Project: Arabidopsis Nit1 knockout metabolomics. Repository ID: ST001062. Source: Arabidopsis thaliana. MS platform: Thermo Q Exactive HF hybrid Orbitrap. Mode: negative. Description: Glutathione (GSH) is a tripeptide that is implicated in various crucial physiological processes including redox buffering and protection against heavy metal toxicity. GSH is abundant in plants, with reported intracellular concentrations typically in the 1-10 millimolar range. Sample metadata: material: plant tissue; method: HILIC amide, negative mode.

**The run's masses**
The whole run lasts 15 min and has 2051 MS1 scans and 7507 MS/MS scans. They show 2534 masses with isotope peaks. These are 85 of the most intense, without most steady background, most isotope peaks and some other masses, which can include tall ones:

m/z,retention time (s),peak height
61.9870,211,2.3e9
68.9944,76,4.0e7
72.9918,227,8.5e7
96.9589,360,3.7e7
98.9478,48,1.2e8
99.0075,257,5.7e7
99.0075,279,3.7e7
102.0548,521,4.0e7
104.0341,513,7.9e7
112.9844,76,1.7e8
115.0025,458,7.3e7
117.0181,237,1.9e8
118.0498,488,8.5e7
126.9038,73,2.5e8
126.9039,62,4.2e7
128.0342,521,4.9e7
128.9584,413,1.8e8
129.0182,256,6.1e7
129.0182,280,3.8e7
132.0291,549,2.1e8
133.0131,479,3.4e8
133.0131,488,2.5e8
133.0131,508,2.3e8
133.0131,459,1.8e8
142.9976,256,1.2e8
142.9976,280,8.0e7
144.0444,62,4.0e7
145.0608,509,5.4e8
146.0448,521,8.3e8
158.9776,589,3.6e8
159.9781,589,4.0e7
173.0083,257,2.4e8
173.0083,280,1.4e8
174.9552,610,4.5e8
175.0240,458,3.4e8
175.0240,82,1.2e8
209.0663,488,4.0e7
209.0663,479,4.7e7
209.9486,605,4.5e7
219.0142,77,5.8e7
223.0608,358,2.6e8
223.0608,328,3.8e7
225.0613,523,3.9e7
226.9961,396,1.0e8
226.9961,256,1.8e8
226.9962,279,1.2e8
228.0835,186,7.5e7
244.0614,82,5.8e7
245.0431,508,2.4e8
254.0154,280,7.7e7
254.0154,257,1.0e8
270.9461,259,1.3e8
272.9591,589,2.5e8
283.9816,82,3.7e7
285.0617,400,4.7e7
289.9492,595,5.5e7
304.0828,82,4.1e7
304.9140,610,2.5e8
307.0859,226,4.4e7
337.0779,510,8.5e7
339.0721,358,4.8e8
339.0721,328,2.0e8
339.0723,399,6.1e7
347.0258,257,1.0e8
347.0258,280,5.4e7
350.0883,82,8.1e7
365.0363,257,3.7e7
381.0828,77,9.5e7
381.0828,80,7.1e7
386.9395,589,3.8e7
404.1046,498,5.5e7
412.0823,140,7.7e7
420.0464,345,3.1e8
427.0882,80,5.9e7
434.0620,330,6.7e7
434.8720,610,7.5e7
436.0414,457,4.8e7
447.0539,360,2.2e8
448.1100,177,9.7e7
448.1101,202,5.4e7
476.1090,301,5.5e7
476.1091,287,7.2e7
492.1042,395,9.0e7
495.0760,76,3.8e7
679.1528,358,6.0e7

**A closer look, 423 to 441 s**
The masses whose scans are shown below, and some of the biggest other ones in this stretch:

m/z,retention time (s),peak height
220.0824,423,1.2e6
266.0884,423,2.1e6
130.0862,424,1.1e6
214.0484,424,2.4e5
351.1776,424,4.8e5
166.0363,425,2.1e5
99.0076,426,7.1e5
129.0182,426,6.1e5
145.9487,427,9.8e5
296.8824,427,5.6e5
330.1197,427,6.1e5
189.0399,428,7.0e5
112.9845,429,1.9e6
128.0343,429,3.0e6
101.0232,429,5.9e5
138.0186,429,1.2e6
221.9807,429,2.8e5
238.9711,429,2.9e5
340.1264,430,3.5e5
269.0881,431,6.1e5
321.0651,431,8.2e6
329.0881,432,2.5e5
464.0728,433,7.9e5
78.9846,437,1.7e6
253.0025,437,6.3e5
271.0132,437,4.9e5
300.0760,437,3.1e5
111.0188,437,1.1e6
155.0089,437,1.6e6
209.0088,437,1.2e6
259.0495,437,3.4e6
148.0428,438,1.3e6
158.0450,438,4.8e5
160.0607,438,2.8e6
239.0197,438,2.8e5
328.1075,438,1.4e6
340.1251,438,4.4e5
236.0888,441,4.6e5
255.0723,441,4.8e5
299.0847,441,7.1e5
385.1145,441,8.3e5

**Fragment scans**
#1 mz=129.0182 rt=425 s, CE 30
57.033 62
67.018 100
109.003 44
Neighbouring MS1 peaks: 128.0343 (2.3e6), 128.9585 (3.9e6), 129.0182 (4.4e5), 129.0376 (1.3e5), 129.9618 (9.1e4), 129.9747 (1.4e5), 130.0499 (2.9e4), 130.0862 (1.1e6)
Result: Ion formula probably C5H5O4-. Estimated probability 0.80. The spectrum may be mixed.
Peaks:
  57.033 = C3H5O- loss of C2O3
  67.018 = C4H3O- loss of CH2O3

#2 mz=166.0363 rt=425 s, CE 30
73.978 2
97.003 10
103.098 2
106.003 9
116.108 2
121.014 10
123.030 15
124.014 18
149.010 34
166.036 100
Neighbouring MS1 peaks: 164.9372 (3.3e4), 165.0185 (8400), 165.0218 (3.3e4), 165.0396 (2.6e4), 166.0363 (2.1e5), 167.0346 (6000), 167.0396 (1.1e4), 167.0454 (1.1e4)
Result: Ion C5H4N5O2-, likely [M-H]- of C5H5N5O2; structure open. Estimated probability 0.88.
Peaks:
  97.003 = C3HN2O2- loss of C2H3N3
  106.003 = C4N3O- loss of CH4N2O
  121.014 = C4HN4O- loss of CH3NO
  123.030 = C4H3N4O- loss of HNCO
  124.014 = C4H2N3O2- loss of CH2N2
  166.036 = C5H4N5O2- (precursor)
Chance of each structure for C5H5N5O2 [M-H]-:
  8-Hydroxy-guanine, Nc1nc(=O)c2[nH]c(=O)[nH]c2[nH]1 (29%)
  2,8-Dihydroxyadenine, Nc1nc(O)nc2nc(O)[nH]c12 (12%)
  7-Hydroxyguanine, Nc1nc(=O)c2c(ncn2O)[nH]1 (7%)
  none of these (52%)

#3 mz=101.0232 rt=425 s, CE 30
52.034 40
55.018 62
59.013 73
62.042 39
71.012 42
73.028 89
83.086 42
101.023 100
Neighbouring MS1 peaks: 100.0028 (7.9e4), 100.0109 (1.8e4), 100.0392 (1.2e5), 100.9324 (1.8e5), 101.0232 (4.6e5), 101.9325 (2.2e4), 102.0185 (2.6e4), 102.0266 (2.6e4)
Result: Ion formula C4H5O3-; adduct and structure open. Estimated probability 0.91.
Peaks:
  55.018 = C3H3O- loss of CH2O2
  59.013 = C2H3O2- loss of C2H2O
  71.012 = C3H3O2- loss of CH2O
  73.028 = C3H5O2- loss of CO
  101.023 = C4H5O3- (precursor)

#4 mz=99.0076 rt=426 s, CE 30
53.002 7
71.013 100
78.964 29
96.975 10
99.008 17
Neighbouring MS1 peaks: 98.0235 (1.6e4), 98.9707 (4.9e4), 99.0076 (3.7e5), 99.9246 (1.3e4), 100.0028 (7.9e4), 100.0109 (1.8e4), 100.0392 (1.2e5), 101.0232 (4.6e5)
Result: Ion formula C4H3O3-; adduct and structure open. Estimated probability 0.92.
Peaks:
  53.002 = C3HO- loss of CH2O2
  71.013 = C3H3O2- loss of CO
  99.008 = C4H3O3- (precursor)

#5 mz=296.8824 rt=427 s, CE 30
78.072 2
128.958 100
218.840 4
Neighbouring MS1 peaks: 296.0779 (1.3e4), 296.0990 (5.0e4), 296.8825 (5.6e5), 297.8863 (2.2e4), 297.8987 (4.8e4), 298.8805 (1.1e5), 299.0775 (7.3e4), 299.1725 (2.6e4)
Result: Likely inorganic or metal-containing ion. Estimated probability 0.65.

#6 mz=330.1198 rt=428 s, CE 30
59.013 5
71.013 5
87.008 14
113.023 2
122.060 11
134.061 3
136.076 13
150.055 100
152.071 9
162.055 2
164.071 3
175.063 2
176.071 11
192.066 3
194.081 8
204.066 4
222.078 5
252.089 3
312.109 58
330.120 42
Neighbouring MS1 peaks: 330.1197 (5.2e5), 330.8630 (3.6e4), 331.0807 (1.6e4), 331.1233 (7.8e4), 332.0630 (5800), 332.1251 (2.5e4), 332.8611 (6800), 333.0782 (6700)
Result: Ion C14H20NO8-, likely [M-H]- of C14H21NO8; structure open. Estimated probability 1.00. Class: Pyridines and derivatives.
Peaks:
  59.013 = C2H3O2-
  71.013 = C3H3O2-
  87.008 = C3H3O3-
  122.060 = C7H8NO-
  136.076 = C8H10NO-
  150.055 = C8H8NO2-
  152.071 = C8H10NO2-
  176.071 = C10H10NO2-
  194.081 = C10H12NO3-
  204.066 = C11H10NO3-
  330.120 = C14H20NO8- (precursor)
Chance of each structure for C14H21NO8 [M-H]-:
  Pyridoxine + O-Hex, Cc1ncc(COC2OC(CO)C(O)C(O)C2O)c(CO)c1O (26%)
  Cc1ncc(COC2(CO)OC(CO)C(O)C2O)c(CO)c1O (12%)
  Cc1ncc(COCC2OC(O)C(O)C(O)C2O)c(CO)c1O (7%)
  none of these (55%)

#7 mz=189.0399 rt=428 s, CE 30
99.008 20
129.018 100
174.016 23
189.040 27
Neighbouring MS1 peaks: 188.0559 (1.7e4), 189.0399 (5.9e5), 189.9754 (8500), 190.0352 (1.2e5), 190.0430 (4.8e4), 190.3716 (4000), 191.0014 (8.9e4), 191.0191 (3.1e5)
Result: Ion formula C7H9O6-; adduct and structure open. Estimated probability 1.00.
Peaks:
  99.008 = C4H3O3- loss of C3H6O3
  129.018 = C5H5O4- loss of C2H4O2
  174.016 = C6H6O6-•
  189.040 = C7H9O6- (precursor)

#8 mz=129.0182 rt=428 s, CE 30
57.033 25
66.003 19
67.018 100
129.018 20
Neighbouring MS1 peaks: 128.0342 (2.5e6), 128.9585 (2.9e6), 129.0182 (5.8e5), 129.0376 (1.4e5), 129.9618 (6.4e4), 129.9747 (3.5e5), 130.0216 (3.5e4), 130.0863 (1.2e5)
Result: Ion formula C5H5O4-; adduct and structure open. This scan alone may not settle the call. Estimated probability 0.96. The spectrum may be mixed.
Peaks:
  57.033 = C3H5O- loss of C2O3
  67.018 = C4H3O- loss of CH2O3
  129.018 = C5H5O4- (precursor)

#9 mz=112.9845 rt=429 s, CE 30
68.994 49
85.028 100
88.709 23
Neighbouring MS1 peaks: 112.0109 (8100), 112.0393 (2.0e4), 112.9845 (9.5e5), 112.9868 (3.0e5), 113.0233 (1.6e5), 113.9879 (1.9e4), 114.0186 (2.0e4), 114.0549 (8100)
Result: Ion formula C2F3O2-; adduct and structure open. Some main peaks are unassigned, so the spectrum may be mixed.

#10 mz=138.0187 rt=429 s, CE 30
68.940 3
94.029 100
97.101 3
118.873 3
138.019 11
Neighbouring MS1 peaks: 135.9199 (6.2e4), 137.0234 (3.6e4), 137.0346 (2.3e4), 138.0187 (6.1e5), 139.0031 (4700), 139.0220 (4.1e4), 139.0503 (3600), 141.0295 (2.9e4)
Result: Ion C6H4NO3-, likely [M-H]- of C6H5NO3; structure open. Estimated probability 0.71.
Peaks:
  94.029 = C5H4NO- loss of CO2
  138.019 = C6H4NO3- (precursor)
Chance of each structure for C6H5NO3 [M-H]-:
  6-hydroxynicotinate, O=C(O)c1ccc(=O)[nH]c1 (27%)
  none of these (73%)

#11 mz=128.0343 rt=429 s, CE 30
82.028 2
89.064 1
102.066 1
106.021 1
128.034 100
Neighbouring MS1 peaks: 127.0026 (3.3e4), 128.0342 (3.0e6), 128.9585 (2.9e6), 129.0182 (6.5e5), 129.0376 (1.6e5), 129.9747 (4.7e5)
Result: Ion formula C5H6NO3-; adduct and structure open. This scan alone may not settle the call.

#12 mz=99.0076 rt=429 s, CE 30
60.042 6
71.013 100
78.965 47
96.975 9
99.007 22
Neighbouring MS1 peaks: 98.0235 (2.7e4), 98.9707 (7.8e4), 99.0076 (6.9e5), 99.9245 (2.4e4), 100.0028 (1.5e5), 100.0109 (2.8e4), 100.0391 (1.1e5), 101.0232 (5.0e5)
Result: Ion formula C4H3O3-; adduct and structure open. Estimated probability 0.92.
Peaks:
  71.013 = C3H3O2- loss of CO
  99.007 = C4H3O3- (precursor)

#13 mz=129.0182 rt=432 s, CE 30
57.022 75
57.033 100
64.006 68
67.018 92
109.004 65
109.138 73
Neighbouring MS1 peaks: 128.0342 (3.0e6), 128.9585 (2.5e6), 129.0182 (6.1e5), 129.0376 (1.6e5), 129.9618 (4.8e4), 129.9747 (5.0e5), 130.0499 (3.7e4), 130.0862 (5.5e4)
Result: Ion formula probably C5H5O4-. The spectrum may be mixed.

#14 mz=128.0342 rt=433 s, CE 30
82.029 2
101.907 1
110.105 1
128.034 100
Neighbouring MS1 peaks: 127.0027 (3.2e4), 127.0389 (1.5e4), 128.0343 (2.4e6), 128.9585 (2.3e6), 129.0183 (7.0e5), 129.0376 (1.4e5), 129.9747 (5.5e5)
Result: Ion formula C5H6NO3-; adduct and structure open. This scan alone may not settle the call.

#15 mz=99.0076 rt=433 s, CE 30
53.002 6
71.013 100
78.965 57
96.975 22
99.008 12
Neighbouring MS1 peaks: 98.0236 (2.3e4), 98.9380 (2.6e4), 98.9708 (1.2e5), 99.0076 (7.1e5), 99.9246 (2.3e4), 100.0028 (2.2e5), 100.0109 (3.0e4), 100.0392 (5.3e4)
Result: Ion formula C4H3O3-; adduct and structure open. Estimated probability 0.92.
Peaks:
  53.002 = C3HO- loss of CH2O2
  71.013 = C3H3O2- loss of CO
  99.008 = C4H3O3- (precursor)

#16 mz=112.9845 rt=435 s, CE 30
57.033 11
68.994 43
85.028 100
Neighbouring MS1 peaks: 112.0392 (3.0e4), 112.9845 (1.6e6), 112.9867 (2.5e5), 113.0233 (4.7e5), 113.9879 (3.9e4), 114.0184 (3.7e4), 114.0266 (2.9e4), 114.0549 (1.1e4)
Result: Ion formula C2F3O2-; adduct and structure open. Some main peaks are unassigned, so the spectrum may be mixed.

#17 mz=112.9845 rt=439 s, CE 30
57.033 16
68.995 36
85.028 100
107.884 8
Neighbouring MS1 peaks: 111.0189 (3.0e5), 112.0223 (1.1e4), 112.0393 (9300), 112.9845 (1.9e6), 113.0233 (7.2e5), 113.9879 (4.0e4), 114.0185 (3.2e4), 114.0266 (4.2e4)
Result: Ion formula C2F3O2-; adduct and structure open. Some main peaks are unassigned, so the spectrum may be mixed.

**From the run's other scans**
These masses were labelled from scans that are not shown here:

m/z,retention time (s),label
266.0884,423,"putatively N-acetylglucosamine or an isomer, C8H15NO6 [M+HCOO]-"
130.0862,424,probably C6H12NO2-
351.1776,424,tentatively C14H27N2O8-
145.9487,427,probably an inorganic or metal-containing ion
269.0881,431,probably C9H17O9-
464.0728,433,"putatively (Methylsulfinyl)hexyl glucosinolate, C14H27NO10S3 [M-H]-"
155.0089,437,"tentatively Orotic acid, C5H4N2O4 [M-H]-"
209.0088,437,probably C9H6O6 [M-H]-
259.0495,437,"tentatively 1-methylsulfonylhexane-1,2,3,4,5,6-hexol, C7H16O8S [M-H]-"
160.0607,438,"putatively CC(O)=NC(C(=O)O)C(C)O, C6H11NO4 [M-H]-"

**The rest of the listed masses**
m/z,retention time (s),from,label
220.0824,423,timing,probably [M-H]- of the molecule that gives 266.0884 (putatively N-acetylglucosamine or an isomer)
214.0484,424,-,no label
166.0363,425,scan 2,probably C5H5N5O2 [M-H]-
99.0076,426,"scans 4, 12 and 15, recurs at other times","C4H3O3- (perhaps background, or a peak's tail)"
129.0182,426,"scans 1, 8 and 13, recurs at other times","tentatively C5H5O4- (the spectrum may be mixed) (perhaps background, or a peak's tail)"
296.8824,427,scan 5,probably an inorganic or metal-containing ion
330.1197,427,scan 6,probably C14H21NO8 [M-H]-
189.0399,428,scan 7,C7H9O6-
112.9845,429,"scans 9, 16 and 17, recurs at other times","probably C2F3O2- (the spectrum may be mixed) (perhaps background, or a peak's tail)"
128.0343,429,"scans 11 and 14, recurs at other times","probably C5H6NO3- (perhaps background, or a peak's tail)"
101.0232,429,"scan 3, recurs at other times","C4H5O3- (perhaps background, or a peak's tail)"
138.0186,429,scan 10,probably C6H5NO3 [M-H]-
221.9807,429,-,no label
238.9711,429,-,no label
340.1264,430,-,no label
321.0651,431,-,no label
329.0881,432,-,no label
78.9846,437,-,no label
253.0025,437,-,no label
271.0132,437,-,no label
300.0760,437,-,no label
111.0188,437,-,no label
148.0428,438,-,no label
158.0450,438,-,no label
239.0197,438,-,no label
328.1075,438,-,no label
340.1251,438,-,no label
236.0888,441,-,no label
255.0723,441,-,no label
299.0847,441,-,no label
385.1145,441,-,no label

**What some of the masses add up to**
- At 423 s, 2 masses probably come from one molecule, putatively N-acetylglucosamine or an isomer (C8H15NO6): 266.0884 [M+HCOO]- and 220.0824 [M-H]-.